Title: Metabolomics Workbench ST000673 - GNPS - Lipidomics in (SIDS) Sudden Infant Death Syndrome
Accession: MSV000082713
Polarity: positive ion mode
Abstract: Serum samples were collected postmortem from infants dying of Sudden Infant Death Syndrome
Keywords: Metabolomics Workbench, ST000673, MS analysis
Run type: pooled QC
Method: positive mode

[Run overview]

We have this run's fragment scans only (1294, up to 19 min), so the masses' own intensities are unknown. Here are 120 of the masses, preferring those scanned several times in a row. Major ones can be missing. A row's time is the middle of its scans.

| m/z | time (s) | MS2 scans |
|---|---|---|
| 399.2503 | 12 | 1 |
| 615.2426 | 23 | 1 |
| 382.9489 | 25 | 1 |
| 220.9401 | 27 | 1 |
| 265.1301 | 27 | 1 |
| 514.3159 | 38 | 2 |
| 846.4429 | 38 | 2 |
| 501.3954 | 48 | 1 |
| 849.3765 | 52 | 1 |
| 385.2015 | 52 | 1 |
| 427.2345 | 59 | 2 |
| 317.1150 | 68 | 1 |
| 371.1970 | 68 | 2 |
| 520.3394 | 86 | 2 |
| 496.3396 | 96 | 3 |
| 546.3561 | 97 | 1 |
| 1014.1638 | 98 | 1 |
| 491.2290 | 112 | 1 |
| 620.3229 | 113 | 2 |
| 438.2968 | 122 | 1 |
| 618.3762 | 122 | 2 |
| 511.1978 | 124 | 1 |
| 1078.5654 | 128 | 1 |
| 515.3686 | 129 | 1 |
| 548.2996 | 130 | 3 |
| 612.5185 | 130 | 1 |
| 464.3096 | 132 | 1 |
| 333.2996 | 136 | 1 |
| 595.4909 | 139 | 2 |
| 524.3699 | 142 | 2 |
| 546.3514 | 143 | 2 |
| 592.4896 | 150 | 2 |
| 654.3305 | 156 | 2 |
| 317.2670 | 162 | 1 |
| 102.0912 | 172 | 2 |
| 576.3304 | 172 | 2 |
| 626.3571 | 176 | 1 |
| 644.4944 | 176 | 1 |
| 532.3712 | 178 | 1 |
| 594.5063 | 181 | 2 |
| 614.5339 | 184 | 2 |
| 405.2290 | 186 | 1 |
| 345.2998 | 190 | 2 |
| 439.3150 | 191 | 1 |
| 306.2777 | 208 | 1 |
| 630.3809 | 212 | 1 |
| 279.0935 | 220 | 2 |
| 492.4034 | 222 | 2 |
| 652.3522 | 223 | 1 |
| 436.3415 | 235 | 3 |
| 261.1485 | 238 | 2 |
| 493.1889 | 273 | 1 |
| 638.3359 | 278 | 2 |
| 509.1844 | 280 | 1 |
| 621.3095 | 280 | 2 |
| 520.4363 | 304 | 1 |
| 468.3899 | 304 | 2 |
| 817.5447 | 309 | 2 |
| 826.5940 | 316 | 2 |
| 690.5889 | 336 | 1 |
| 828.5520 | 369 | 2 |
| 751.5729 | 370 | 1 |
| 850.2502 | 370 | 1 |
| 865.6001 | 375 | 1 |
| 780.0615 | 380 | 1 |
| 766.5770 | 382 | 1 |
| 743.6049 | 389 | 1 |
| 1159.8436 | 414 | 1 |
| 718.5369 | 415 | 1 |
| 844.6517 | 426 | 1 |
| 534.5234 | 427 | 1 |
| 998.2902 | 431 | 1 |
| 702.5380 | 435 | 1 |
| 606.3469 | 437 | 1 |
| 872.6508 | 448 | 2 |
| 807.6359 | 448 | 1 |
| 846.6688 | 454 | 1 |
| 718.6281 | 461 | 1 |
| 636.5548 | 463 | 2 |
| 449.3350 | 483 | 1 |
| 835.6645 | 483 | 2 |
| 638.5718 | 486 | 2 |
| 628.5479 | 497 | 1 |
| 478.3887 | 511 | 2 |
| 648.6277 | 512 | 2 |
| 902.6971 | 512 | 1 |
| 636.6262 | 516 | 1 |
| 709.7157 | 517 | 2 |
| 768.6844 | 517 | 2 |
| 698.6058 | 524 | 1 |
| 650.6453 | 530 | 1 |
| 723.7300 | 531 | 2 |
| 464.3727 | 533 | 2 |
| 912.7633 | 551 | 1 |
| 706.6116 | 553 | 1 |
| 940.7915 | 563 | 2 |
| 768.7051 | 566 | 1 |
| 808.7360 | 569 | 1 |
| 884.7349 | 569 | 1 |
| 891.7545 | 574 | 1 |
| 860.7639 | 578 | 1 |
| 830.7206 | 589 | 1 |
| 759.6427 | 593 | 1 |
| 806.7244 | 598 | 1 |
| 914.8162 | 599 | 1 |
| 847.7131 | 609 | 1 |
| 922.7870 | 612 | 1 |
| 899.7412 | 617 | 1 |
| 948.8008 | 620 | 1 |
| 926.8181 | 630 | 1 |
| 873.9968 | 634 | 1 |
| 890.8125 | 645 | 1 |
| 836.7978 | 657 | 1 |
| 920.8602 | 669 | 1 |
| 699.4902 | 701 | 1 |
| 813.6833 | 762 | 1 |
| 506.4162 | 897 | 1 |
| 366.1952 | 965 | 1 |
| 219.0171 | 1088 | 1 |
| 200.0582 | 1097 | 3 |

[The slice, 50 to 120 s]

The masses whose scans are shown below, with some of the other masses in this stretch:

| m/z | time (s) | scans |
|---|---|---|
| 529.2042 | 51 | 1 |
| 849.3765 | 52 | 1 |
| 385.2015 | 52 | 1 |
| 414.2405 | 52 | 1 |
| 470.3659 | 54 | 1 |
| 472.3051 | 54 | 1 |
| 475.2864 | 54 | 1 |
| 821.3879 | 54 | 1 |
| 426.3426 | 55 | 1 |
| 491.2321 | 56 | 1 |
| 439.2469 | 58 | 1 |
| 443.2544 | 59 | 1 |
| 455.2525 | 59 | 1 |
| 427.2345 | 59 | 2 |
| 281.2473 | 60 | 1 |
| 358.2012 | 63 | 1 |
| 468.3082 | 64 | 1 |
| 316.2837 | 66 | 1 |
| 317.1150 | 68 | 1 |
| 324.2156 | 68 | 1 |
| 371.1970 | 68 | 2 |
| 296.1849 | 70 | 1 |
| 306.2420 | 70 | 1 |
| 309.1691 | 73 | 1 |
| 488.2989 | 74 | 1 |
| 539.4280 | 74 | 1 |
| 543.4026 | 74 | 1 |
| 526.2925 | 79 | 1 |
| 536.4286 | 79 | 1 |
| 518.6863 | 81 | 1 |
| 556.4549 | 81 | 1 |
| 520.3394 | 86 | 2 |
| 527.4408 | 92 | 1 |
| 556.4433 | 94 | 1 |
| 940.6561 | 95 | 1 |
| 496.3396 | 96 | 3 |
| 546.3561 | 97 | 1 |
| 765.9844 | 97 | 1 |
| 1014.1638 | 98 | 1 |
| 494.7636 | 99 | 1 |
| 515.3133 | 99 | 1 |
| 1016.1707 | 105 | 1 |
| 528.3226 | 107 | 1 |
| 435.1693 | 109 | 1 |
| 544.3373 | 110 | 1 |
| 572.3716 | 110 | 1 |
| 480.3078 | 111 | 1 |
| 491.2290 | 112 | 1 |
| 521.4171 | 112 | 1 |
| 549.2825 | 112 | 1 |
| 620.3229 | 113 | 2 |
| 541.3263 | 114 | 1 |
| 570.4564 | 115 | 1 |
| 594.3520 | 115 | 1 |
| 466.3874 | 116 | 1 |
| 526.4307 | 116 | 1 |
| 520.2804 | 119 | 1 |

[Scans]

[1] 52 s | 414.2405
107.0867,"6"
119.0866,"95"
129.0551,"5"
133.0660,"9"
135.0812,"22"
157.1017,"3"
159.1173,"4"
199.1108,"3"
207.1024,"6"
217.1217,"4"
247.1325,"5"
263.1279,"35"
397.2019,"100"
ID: Low-mass fragments fit 135.0812 C9H11O+, 119.0866 C9H11+, 107.0867 C8H11+.

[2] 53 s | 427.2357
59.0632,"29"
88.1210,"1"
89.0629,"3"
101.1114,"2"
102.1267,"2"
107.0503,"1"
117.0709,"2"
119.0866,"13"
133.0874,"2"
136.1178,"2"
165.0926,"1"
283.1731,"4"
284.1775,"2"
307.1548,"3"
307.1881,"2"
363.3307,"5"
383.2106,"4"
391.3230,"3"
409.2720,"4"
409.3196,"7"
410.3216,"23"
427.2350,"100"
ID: Low-mass fragments fit 119.0866 C9H11+, 117.0709 C9H9+, 107.0503 C7H7O+.

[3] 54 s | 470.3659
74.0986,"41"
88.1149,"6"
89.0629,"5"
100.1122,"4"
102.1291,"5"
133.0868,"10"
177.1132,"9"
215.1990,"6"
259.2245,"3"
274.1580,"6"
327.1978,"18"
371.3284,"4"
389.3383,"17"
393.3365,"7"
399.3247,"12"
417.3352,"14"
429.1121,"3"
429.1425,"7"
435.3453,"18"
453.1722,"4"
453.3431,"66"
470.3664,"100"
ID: Best ion formula, uncertain: C23H52NO8+. This spectrum alone may not be enough to confirm it.

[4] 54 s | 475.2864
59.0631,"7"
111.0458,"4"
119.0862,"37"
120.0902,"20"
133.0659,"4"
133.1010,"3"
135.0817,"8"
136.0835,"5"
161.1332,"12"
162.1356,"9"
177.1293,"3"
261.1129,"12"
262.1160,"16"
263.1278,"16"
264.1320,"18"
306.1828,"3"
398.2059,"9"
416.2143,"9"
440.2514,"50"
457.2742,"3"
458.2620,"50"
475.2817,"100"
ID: Precursor loses NH3 to 458.2620, H2O + NH3 to 440.2514, C3H9N to 416.2143. Low-mass fragments fit 161.1332 C12H17+, 135.0817 C9H11O+, 133.1010 C10H13+, 119.0862 C9H11+. Formula candidates: C23H40N4NaO5+, score 0.19.

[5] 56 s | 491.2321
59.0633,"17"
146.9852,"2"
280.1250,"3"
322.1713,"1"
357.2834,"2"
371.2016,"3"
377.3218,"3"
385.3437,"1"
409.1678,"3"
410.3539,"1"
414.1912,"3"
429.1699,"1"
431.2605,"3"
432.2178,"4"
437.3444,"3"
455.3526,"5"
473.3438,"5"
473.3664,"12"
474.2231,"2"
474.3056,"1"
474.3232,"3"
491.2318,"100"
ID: No annotation.

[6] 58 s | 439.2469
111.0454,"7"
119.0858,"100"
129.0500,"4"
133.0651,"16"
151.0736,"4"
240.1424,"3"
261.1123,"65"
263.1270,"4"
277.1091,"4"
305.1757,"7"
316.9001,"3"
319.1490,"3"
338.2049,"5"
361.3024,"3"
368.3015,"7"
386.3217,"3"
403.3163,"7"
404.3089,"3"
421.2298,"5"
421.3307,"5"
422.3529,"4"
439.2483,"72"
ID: Best ion formula, uncertain: C27H35O5+. (p = 0.57).
Peak assignments:
  439.2483 precursor
  305.1757 C18H25O4+ loss of C9H10O
  261.1123 C15H17O4+ loss of C12H18O
  133.0651 C9H9O+
  119.0858 C9H11+

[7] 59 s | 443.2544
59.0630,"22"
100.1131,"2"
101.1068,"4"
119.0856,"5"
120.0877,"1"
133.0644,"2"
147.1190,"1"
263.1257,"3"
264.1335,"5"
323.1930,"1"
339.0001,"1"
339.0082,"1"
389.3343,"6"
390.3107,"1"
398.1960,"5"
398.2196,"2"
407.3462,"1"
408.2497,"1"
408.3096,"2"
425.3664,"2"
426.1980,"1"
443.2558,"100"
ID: Precursor loses C2H7N to 398.1960. Low-mass fragments fit 119.0856 C9H11+, 101.1068 C5H13N2+, 100.1131 C6H14N+.

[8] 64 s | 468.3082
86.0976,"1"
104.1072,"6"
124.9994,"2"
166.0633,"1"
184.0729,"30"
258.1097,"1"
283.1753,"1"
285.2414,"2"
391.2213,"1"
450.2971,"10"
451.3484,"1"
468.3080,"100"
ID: lysophosphatidylcholine; LPC 14:0; C22H46NO7P; [M+H]+.
Peak assignments:
  468.3080 precursor
  450.2971 C22H45NO6P+ loss of H2O
  285.2414 C17H33O3+ loss of C5H14NO4P
  184.0729 C5H15NO4P+
  124.9994 C2H6O4P+
  104.1072 C5H14NO+
  86.0976 C5H12N+

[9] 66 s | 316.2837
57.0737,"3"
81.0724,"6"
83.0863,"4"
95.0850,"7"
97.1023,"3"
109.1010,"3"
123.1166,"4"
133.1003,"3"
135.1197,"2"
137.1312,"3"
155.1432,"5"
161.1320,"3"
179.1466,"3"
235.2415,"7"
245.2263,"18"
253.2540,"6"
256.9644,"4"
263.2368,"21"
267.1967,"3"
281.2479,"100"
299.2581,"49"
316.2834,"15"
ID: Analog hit: Nephromopsic acid | CCCCCCCCCCCCCC1OC(=O)C(C)C1C(=O)O | [M+NH4]+ | delta -27.9949 | -CO. Ion C18H38NO3+, neutral C18H34O3. The link is tentative.
Peak assignments:
  316.2834 precursor
  299.2581 C18H35O3+ loss of NH3
  281.2479 C18H33O2+ loss of H2O + NH3
  263.2368 C18H31O+ loss of 2 H2O + NH3
  253.2540 C17H33O+ loss of CH5NO2
  245.2263 C18H29+
  235.2415 C17H31+
  161.1320 C12H17+
  133.1003 C10H13+
  123.1166 C9H15+
  109.1010 C8H13+
  97.1023 C7H13+
  95.0850 C7H11+
  83.0863 C6H11+

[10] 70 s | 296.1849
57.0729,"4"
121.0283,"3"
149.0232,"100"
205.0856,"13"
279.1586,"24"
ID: Dibutyl phthalate, CCCCOC(=O)c1ccccc1C(=O)OCCCC or a close isomer (C16H22O4, [M+NH4]+). (p = 0.90). Likely class: Benzene and substituted derivatives.
Peak assignments:
  279.1586 C16H23O4+ loss of NH3
  149.0232 C8H5O3+

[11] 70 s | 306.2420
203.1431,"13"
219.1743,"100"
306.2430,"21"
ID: Composition C19H32NO2+; not identified further. (p = 1.00). Likely class: Benzene and substituted derivatives.
Peak assignments:
  306.2430 precursor
  219.1743 C15H23O+ loss of C4H9NO
  203.1431 C14H19O+ loss of C5H13NO

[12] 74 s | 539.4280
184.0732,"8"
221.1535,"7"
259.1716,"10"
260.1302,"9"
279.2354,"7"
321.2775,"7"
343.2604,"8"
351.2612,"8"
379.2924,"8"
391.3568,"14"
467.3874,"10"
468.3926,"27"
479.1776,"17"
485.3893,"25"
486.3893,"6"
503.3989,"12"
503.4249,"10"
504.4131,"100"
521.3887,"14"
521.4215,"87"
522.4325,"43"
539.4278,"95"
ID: Best ion formula, uncertain: C32H59O6+. A better scan would help confirm this.

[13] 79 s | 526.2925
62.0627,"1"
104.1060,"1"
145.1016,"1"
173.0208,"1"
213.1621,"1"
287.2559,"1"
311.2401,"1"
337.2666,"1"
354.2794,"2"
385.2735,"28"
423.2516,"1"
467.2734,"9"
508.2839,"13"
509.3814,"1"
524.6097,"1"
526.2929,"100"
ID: lysophosphatidylethanolamine; LPE 22:6; C27H44NO7P; [M+H]+.
Peak assignments:
  526.2929 precursor
  508.2839 C27H43NO6P+ loss of H2O
  385.2735 C25H37O3+ loss of C2H8NO4P

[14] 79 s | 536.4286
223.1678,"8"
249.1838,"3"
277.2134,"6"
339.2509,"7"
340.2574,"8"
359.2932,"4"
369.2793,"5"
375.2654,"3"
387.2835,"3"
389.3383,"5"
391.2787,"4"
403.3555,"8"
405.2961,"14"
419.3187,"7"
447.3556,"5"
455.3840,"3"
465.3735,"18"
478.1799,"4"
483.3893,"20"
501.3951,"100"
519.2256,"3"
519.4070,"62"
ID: C32H58NO5+; most likely C32H54O5 as [M+NH4]+. No structure assigned. (p = 0.76).
Peak assignments:
  519.4070 C32H55O5+ loss of NH3
  501.3951 C32H53O4+ loss of H2O + NH3
  465.3735 C32H49O2+
  403.3555 C27H47O2+ loss of C5H11NO3

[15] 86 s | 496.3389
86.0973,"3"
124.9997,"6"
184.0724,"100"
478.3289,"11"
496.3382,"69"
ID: Composition C24H51NO7P+; not identified further. (p = 0.99).
Peak assignments:
  496.3382 precursor
  478.3289 C24H49NO6P+ loss of H2O
  184.0724 C5H15NO4P+
  124.9997 C2H6O4P+

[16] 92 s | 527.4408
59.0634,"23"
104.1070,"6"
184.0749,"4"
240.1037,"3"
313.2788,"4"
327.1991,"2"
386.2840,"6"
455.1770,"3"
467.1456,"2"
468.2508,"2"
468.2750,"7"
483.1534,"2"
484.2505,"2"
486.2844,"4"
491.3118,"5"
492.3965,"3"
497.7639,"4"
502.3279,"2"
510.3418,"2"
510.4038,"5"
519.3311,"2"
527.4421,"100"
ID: Low-mass fragments fit 104.1070 C5H14NO+. Commonly read as 104.1070 (choline), though other structures fit.

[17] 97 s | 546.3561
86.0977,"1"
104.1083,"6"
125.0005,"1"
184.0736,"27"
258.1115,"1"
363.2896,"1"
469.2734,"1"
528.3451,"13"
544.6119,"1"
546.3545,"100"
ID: lysophosphatidylcholine; LPC 20:3; C28H52NO7P; [M+H]+.
Peak assignments:
  546.3545 precursor
  528.3451 C28H51NO6P+ loss of H2O
  184.0736 C5H15NO4P+
  125.0005 C2H6O4P+
  104.1083 C5H14NO+

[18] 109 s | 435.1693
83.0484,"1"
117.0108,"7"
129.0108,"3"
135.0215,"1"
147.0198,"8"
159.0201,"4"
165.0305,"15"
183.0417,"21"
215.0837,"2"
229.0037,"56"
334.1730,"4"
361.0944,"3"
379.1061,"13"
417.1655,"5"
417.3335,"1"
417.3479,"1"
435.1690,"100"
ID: C19H33O7P2+; most likely C19H32O7P2 as [M+H]+. No structure assigned. (p = 0.93). Likely class: Benzene and substituted derivatives.
Peak assignments:
  435.1690 precursor
  379.1061 C15H25O7P2+ loss of C4H8
  165.0305 C5H10O4P+
  159.0201 C6H8O3P+
  147.0198 C5H8O3P+
Chance of each structure for C19H32O7P2 [M+H]+:
  CC(C)(C)c1ccc(OP2OCC(CO)(COP(O)O)CO2)c(C(C)(C)C)c1 (in silico) (0.20)
  other (0.80)

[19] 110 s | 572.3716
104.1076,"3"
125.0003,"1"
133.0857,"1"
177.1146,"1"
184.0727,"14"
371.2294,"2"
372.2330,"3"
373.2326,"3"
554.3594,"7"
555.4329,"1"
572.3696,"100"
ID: Fragments are those of a lysophosphatidylcholine. Mass fits LPC 22:4, C30H54NO7P, as [M+H]+.
Peak assignments:
  572.3696 precursor
  554.3594 C30H53NO6P+ loss of H2O
  372.2330 C19H35NO4P+
  184.0727 C5H15NO4P+
  125.0003 C2H6O4P+
  104.1076 C5H14NO+

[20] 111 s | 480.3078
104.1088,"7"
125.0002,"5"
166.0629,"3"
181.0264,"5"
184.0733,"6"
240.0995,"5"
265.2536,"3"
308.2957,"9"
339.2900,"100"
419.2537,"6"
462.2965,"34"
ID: Composition C23H47NO7P+; not identified further. (p = 1.00).
Peak assignments:
  462.2965 C23H45NO6P+ loss of H2O
  419.2537 C21H40O6P+ loss of C2H7NO
  339.2900 C21H39O3+ loss of C2H8NO4P
  308.2957 C20H38NO+ loss of C3H9O6P
  240.0995 C8H19NO5P+
  184.0733 C5H15NO4P+
  181.0264 C5H10O5P+
  125.0002 C2H6O4P+

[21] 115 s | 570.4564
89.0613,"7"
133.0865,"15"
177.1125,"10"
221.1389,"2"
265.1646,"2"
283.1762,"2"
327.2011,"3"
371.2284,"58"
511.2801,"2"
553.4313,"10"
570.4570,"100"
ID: C29H64NO9+; most likely C29H60O9 as [M+NH4]+. No structure assigned. (p = 0.96). Likely class: Organooxygen compounds.
Peak assignments:
  570.4570 precursor
  553.4313 C29H61O9+ loss of NH3
  371.2284 C16H35O9+ loss of C13H29N
  327.2011 C14H31O8+
  283.1762 C12H27O7+
  221.1389 C10H21O5+
  177.1125 C8H17O4+
  133.0865 C6H13O3+
Chance of each structure for C29H60O9 [M+NH4]+:
  CCCCCCCCCCCC(C)OCCOCCOCCOCCOCCOCCOCCOCCO (0.23)
  CCCCCCCCCCCCCOCCOCCOCCOCCOCCOCCOCCOCCO (0.06)
  CCCCCCC(CCCCCC)OCCOCCOCCOCCOCCOCCOCCOCCO (in silico) (0.03)
  other (0.68)

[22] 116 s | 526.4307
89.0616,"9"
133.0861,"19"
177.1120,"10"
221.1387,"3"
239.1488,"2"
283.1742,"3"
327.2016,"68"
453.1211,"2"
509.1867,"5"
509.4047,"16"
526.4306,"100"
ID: C27H60NO8+; most likely C27H56O8 as [M+NH4]+. No structure assigned. (p = 0.92).
Peak assignments:
  526.4306 precursor
  509.4047 C27H57O8+ loss of NH3
  327.2016 C14H31O8+ loss of C13H29N
  283.1742 C12H27O7+

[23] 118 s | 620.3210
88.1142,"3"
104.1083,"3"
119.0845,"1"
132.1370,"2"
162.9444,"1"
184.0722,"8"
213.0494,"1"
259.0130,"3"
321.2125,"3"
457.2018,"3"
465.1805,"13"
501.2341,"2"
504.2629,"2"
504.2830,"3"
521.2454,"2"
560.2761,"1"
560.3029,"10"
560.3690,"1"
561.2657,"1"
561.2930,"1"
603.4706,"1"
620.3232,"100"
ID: Precursor loses C2H4O2 to 560.3029. Low-mass fragments fit 104.1083 C5H14NO+. Commonly read as 104.1083 (choline), though other structures fit.

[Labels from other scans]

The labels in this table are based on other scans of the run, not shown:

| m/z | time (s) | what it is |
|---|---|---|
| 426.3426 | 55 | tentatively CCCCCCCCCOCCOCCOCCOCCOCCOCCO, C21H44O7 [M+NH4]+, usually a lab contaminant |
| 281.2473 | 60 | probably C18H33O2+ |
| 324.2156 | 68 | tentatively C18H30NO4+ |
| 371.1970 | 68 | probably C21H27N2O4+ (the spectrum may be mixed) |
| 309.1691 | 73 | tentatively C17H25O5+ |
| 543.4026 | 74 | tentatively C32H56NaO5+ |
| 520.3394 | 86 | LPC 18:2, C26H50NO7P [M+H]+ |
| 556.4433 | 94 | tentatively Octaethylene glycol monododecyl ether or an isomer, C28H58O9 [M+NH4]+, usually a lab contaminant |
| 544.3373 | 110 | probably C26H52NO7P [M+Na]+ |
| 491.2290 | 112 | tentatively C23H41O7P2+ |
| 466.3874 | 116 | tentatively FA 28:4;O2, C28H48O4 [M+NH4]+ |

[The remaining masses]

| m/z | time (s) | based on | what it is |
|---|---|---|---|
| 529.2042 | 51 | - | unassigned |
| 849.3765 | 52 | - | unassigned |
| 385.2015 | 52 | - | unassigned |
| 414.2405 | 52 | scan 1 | unassigned |
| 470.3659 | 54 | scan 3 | tentatively C23H52NO8+ |
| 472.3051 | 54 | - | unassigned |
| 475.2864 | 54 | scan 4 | unassigned |
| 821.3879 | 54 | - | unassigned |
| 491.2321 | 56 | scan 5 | unassigned |
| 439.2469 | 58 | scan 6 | tentatively C27H35O5+ |
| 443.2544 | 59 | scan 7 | unassigned |
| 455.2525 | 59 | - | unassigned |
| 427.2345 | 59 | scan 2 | unassigned |
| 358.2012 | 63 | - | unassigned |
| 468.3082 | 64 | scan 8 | LPC 14:0, C22H46NO7P [M+H]+ |
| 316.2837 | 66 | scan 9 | probably C18H34O3 [M+NH4]+ |
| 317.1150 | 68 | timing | probably [M+K]+ of the molecule that gives 296.1849 (Dibutyl phthalate or an isomer), usually a lab contaminant |
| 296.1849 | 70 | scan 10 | Dibutyl phthalate or an isomer, C16H22O4 [M+NH4]+, usually a lab contaminant |
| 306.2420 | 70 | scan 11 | C19H32NO2+ |
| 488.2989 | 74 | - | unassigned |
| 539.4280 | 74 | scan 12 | tentatively C32H59O6+ |
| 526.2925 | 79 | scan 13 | LPE 22:6, C27H44NO7P [M+H]+ |
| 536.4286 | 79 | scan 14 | probably C32H54O5 [M+NH4]+ |
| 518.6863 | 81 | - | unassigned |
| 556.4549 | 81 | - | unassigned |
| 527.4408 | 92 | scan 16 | unassigned |
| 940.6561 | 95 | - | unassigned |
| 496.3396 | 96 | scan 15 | C24H51NO7P+ |
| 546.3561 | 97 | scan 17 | LPC 20:3, C28H52NO7P [M+H]+ |
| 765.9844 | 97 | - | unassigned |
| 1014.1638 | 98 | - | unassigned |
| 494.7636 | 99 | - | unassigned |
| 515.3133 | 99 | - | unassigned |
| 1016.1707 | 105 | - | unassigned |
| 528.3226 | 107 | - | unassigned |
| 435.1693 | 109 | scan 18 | probably C19H32O7P2 [M+H]+ |
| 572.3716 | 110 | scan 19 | LPC 22:4, C30H54NO7P [M+H]+ |
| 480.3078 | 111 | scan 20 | C23H47NO7P+ |
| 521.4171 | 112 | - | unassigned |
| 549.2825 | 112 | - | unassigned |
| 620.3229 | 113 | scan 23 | unassigned |
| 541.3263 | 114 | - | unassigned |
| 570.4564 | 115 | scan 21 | probably C29H60O9 [M+NH4]+ |
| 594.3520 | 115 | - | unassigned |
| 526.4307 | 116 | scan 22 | probably C27H56O8 [M+NH4]+ |
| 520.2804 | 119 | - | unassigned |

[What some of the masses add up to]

- At 70 s, 2 masses probably come from one molecule, Dibutyl phthalate or an isomer (C16H22O4), usually a lab contaminant: 296.1849 [M+NH4]+ and 317.1150 [M+K]+.